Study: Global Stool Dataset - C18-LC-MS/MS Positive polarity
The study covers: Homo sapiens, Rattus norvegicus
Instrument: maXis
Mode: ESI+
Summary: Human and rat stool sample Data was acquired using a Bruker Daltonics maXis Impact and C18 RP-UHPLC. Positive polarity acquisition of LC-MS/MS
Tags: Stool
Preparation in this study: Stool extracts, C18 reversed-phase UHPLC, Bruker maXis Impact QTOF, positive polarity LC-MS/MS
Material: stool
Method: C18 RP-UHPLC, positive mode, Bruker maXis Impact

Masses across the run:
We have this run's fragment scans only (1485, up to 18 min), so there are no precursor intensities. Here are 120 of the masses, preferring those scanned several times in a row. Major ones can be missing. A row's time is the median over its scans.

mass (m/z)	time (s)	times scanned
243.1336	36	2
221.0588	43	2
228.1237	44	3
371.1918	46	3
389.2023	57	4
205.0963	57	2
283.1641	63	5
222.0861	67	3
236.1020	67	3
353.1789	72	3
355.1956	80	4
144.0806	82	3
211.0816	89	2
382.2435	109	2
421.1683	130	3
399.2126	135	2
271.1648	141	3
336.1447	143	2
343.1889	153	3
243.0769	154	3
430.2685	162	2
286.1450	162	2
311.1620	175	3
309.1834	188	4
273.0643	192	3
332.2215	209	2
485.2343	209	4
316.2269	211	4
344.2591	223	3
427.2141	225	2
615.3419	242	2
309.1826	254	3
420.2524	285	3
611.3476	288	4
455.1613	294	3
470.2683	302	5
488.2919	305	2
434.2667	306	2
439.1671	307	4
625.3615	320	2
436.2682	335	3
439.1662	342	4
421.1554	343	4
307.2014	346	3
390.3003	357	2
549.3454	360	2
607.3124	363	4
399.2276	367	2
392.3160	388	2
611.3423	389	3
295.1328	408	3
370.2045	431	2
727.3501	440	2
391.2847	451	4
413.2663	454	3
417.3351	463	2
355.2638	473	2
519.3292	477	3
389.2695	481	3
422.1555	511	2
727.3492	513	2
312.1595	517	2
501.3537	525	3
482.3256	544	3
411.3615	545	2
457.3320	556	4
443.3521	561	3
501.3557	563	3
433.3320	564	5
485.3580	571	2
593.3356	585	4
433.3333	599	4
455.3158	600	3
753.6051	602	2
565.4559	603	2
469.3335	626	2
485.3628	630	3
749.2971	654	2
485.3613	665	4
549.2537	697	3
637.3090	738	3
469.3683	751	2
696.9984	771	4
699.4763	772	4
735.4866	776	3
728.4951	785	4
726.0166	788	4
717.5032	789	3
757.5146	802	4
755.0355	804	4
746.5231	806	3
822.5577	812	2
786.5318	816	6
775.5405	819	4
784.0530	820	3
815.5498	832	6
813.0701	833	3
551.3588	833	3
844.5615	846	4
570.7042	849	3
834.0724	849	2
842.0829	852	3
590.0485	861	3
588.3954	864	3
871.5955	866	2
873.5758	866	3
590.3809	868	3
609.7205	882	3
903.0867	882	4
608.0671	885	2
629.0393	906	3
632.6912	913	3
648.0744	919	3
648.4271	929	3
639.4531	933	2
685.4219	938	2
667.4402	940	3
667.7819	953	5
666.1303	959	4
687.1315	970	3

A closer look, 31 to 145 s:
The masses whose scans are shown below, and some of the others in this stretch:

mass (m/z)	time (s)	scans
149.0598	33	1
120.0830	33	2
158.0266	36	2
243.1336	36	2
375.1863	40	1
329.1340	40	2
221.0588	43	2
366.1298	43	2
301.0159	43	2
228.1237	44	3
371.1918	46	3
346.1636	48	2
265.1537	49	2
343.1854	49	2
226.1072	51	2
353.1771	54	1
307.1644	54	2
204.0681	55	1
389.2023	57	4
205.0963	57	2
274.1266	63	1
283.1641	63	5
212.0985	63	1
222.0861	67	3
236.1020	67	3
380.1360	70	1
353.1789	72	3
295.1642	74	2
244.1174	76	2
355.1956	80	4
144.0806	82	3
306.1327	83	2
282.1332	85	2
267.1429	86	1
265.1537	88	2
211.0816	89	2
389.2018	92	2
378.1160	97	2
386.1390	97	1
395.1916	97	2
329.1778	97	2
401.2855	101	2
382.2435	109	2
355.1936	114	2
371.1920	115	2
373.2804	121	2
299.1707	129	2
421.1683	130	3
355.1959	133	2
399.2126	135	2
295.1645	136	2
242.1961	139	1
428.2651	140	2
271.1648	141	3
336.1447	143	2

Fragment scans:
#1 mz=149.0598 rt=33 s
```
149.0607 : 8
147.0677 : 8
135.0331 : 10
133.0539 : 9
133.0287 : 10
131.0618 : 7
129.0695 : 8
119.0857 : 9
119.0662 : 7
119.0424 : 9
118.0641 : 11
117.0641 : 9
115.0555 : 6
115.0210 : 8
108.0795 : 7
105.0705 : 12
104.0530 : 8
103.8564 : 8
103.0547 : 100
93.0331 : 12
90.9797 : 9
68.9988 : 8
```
Likely formula C9H8O2 ([M+H]+, ion C9H9O2+). Estimated probability 0.84.
Annotated peaks: m/z 149.0607 precursor | m/z 133.0287 C8H5O2+ | m/z 105.0705 C8H9+ | m/z 103.0547 C8H7+ | m/z 93.0331 C6H5O+

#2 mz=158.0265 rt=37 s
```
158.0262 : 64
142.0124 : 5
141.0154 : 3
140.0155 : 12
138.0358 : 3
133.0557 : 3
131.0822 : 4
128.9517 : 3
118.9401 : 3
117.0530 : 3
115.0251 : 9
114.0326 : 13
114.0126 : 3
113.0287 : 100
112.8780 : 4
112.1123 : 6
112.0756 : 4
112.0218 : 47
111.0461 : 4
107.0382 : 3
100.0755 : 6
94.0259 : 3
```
Mass differences fit H2O to 140.0155, CH2O2 to 112.0218. Ranked ion formulas (unconfirmed): C6H8NO2S+, score 0.71. Top candidate: [M+H]+ of C6H7NO2S. If C6H8NO2S+: fragments: 140.0155 C6H6NOS+, 112.0218 C5H6NS+. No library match.

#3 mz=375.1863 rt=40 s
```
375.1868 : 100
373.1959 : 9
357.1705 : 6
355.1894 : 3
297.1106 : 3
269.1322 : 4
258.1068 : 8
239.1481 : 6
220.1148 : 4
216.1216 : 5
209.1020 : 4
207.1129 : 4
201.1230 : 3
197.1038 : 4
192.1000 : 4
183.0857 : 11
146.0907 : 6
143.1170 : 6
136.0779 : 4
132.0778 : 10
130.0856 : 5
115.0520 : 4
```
Ion formula probably C15H27N4O7+. This scan alone may not settle the call. Estimated probability 0.52.
Annotated peaks: m/z 375.1868 precursor | m/z 269.1322 C9H21N2O7+ | m/z 258.1068 C10H16N3O5+ | m/z 207.1129 C11H15N2O2+ | m/z 201.1230 C9H17N2O3+ | m/z 197.1038 C8H13N4O2+ | m/z 183.0857 C6H15O6+ | m/z 143.1170 C7H15N2O+ | m/z 130.0856 C6H12NO2+
Candidates for C15H26N4O7 [M+H]+, with the chance of each: Asn-Glu-Leu, CC(C)CC(NC(=O)C(CCC(=O)O)NC(=O)C(N)CC(N)=O)C(=O)O: 6% | Asn-Glu-Ile, CCC(C)C(NC(=O)C(CCC(=O)O)NC(=O)C(N)CC(N)=O)C(=O)O: 4% | none of these: 90%

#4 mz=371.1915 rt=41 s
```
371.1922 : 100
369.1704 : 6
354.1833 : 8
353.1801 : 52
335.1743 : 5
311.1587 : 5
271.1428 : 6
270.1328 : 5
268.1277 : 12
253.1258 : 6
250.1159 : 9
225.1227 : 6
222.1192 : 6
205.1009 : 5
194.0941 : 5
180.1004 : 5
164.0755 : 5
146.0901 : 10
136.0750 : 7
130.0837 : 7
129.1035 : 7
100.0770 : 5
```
Mass differences fit H2O to 353.1801. Small ions: 129.1035 C6H13N2O+, 100.0770 C5H10NO+. Formula: undetermined. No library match.

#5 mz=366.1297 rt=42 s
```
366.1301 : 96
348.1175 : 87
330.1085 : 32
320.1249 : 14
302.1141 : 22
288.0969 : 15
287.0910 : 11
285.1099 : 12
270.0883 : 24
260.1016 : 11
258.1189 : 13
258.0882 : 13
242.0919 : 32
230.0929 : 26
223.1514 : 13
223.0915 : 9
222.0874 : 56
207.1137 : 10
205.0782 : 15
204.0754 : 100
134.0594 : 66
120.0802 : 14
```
Composition C16H20N3O7+; not identified further. Estimated probability 0.91.
Annotated peaks: m/z 366.1301 precursor | m/z 348.1175 C16H18N3O6+ | m/z 330.1085 C16H16N3O5+ | m/z 320.1249 C15H18N3O5+ | m/z 302.1141 C15H16N3O4+ | m/z 288.0969 C14H14N3O4+ | m/z 270.0883 C14H12N3O3+ | m/z 260.1016 C13H14N3O3+ | m/z 258.0882 C13H12N3O3+ | m/z 242.0919 C13H12N3O2+ | m/z 230.0929 C12H12N3O2+ | m/z 222.0874 C10H12N3O3+ | m/z 207.1137 C11H15N2O2+ | m/z 204.0754 C10H10N3O2+ | m/z 134.0594 C8H8NO+ | m/z 120.0802 C8H10N+

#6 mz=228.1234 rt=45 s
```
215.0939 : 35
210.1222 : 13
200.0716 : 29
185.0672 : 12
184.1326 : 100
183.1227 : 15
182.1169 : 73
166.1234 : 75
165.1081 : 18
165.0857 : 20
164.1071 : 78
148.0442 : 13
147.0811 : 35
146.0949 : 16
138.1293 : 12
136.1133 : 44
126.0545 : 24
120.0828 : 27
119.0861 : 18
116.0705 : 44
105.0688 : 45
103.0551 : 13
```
Composition C11H18NO4+; not identified further. Estimated probability 0.98.
Annotated peaks: m/z 184.1326 C10H18NO2+ | m/z 182.1169 C10H16NO2+ | m/z 166.1234 C10H16NO+ | m/z 164.1071 C10H14NO+ | m/z 147.0811 C10H11O+ | m/z 146.0949 C10H12N+ | m/z 136.1133 C9H14N+ | m/z 126.0545 C6H8NO2+ | m/z 119.0861 C9H11+ | m/z 116.0705 C5H10NO2+ | m/z 105.0688 C8H9+ | m/z 103.0551 C8H7+

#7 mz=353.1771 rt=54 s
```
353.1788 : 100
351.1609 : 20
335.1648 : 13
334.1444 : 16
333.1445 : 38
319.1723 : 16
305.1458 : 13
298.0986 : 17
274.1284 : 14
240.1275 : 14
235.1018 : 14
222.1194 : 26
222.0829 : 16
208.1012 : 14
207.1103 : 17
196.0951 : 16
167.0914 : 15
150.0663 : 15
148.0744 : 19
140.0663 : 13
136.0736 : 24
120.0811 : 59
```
Mass differences fit H2O to 335.1648. Small ions: 120.0811 C8H10N+. Possible markers: 120.0811 (phenylalanine immonium). Formula: undetermined. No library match.

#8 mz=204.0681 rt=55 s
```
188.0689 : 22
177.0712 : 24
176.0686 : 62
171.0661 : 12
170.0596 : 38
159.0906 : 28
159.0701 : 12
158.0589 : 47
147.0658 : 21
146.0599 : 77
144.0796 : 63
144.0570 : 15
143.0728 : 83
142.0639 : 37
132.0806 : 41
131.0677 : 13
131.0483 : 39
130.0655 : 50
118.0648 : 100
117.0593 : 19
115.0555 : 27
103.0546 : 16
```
Formula: undetermined. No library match.

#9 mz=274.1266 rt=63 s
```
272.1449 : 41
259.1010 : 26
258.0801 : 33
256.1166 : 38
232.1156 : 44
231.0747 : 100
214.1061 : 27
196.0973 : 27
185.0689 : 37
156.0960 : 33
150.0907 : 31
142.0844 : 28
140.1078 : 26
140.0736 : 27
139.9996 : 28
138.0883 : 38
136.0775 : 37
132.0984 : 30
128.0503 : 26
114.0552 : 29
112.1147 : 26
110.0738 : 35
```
Mass differences fit H2O to 256.1166, C2H2O to 232.1156, C2H4O2 to 214.1061, C5H8O4 to 142.0844. Small ions: 128.0503 C9H6N+, 114.0552 C5H8NO2+. Formula: undetermined. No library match.

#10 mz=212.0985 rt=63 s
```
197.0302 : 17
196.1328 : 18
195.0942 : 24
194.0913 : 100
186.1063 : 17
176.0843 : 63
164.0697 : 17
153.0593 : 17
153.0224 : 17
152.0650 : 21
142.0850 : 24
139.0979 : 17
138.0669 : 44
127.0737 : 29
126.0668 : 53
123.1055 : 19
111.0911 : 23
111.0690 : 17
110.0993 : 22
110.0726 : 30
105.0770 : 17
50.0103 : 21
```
Formula: undetermined. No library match.

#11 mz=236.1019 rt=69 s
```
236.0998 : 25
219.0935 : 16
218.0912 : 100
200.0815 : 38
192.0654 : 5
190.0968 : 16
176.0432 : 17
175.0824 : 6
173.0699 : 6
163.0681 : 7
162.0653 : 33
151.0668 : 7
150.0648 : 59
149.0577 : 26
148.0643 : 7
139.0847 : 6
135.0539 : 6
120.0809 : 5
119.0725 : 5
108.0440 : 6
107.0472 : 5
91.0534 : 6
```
Likely formula C11H13N3O3 ([M+H]+, ion C11H14N3O3+). Estimated probability 0.97.
Annotated peaks: m/z 218.0912 C11H12N3O2+ | m/z 200.0815 C11H10N3O+ | m/z 192.0654 C10H10NO3+ | m/z 190.0968 C10H12N3O+ | m/z 173.0699 C10H9N2O+ | m/z 162.0653 C8H8N3O+ | m/z 150.0648 C7H8N3O+ | m/z 135.0539 C7H7N2O+ | m/z 120.0809 C8H10N+ | m/z 108.0440 C6H6NO+ | m/z 91.0534 C7H7+
Candidates for C11H13N3O3 [M+H]+, with the chance of each: O=C(O)CCCNc1nc2ccc(O)cc2[nH]1 (in silico): 18% | none of these: 82%

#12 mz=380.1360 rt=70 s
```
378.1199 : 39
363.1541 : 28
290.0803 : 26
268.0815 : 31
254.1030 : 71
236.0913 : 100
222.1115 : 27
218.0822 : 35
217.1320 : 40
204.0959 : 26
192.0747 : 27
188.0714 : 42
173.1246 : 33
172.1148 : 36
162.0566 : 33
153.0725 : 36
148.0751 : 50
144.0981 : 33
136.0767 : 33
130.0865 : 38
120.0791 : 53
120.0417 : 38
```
Mass differences fit C6H10O5 to 218.0822. Small ions: 136.0767 C8H10NO+. Possible markers: 136.0767 (tyrosine immonium). Formula: undetermined. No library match.

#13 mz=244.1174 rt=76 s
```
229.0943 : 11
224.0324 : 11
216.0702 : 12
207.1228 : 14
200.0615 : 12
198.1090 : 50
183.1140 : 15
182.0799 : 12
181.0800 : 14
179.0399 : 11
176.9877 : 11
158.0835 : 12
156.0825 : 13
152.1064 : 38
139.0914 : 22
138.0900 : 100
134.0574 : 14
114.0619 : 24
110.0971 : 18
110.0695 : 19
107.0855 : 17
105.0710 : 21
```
Ion formula probably C11H18NO5+. Some main peaks are unassigned, so the spectrum may be mixed.

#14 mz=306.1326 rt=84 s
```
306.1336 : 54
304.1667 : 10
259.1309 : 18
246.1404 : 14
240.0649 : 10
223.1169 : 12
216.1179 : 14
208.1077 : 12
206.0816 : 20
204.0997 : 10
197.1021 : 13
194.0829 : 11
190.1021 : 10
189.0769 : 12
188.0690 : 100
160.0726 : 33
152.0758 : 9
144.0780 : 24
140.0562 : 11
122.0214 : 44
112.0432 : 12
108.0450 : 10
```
Mass differences fit C6H10O4 to 160.0726, C6H10O5 to 144.0780. Formula: undetermined. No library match.

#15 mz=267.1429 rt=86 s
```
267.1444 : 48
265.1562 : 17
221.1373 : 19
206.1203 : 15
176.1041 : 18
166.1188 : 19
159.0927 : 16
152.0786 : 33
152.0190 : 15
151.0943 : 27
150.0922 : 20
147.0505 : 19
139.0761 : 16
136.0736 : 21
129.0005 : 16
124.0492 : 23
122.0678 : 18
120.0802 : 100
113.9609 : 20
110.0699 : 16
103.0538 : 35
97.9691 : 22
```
Mass differences fit CH2O2 to 221.1373. Formula: undetermined. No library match.

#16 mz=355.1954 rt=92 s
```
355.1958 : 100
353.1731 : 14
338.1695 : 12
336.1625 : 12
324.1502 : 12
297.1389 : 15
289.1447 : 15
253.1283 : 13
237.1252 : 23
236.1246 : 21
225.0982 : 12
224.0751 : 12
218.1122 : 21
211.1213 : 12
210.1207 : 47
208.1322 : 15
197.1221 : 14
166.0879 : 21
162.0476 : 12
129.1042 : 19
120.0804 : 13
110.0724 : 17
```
Mass differences fit NH3 to 338.1695, CH5N to 324.1502. Small ions: 120.0804 C8H10N+. Possible markers: 120.0804 (phenylalanine immonium). Formula: undetermined. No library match.

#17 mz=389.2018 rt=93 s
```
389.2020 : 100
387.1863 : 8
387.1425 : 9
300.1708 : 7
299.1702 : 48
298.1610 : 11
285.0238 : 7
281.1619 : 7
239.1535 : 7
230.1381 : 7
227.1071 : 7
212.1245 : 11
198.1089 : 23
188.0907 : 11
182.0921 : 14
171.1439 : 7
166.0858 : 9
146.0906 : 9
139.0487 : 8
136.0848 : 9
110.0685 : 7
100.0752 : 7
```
Formula: undetermined. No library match.

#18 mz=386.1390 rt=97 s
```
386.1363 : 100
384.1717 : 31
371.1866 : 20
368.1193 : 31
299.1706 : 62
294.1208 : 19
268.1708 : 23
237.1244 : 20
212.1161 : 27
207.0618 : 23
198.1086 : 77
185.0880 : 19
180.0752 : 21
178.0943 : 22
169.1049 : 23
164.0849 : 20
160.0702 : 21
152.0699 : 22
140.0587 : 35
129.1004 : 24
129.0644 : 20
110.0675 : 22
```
Formula: undetermined. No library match.

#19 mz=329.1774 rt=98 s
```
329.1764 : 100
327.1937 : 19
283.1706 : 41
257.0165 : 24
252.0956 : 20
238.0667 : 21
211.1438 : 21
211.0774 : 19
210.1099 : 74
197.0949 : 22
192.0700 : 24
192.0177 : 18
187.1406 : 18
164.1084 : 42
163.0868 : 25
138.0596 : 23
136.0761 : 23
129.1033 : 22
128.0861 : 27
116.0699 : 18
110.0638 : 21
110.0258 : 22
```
Mass differences fit CH2O2 to 283.1706. Small ions: 129.1033 C6H13N2O+, 116.0699 C5H10NO2+. Formula: undetermined. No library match.

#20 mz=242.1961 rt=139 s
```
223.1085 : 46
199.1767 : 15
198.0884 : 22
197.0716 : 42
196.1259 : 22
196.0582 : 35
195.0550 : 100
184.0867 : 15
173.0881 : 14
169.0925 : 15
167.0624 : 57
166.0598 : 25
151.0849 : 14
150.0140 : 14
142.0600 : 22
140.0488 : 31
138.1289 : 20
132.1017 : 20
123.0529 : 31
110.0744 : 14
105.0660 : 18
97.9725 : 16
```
Small ions: 138.1289 C9H16N+. Formula: undetermined. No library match.

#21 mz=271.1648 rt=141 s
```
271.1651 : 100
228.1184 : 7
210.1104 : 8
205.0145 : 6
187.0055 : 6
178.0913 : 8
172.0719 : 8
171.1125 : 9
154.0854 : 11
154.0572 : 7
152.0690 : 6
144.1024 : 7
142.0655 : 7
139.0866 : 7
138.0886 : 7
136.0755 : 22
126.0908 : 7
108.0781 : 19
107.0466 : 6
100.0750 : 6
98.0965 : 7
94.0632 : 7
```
Ion formula probably C13H23N2O4+. This scan alone may not settle the call.

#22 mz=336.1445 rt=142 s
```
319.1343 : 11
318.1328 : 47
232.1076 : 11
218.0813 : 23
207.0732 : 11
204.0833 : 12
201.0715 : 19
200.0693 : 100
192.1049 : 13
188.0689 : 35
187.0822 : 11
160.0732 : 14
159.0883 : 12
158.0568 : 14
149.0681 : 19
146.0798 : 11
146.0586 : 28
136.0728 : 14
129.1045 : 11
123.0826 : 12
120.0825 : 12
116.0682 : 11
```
Ion formula probably C17H22NO6+. Estimated probability 0.57.
Annotated peaks: m/z 318.1328 C17H20NO5+ | m/z 218.0813 C12H12NO3+ | m/z 200.0693 C12H10NO2+ | m/z 188.0689 C11H10NO2+ | m/z 146.0798 C6H12NO3+ | m/z 146.0586 C9H8NO+

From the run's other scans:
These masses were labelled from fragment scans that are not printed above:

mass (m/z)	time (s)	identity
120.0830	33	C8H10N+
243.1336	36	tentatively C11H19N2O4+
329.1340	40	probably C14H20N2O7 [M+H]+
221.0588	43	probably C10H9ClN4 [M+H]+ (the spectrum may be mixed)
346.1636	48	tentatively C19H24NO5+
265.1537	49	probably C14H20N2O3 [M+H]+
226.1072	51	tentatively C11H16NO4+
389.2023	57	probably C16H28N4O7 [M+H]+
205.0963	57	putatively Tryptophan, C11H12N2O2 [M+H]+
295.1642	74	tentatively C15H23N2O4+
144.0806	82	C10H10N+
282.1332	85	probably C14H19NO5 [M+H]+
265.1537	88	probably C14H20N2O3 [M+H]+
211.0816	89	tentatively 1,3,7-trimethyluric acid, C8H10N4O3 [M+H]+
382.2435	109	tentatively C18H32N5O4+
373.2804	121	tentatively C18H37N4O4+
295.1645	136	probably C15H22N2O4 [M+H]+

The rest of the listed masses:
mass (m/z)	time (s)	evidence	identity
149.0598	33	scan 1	probably C9H8O2 [M+H]+
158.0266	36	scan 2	unassigned
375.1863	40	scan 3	tentatively C15H27N4O7+
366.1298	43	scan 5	C16H20N3O7+
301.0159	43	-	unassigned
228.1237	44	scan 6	C11H18NO4+
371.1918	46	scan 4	unassigned
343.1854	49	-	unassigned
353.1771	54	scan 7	unassigned
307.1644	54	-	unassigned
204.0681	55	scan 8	unassigned
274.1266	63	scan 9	unassigned
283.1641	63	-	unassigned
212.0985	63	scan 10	unassigned
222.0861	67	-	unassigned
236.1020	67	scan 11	probably C11H13N3O3 [M+H]+
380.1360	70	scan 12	unassigned
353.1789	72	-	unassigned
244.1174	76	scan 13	tentatively C11H18NO5+ (the spectrum may be mixed)
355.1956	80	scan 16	unassigned
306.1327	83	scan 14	unassigned
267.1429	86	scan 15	unassigned
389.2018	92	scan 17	unassigned
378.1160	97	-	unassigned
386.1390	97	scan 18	unassigned
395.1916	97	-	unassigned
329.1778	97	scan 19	unassigned
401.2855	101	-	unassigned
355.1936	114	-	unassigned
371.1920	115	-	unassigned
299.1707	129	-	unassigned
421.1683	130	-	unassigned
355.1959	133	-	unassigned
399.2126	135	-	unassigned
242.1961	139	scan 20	unassigned
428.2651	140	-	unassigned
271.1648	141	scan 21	tentatively C13H23N2O4+
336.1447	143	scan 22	tentatively C17H22NO6+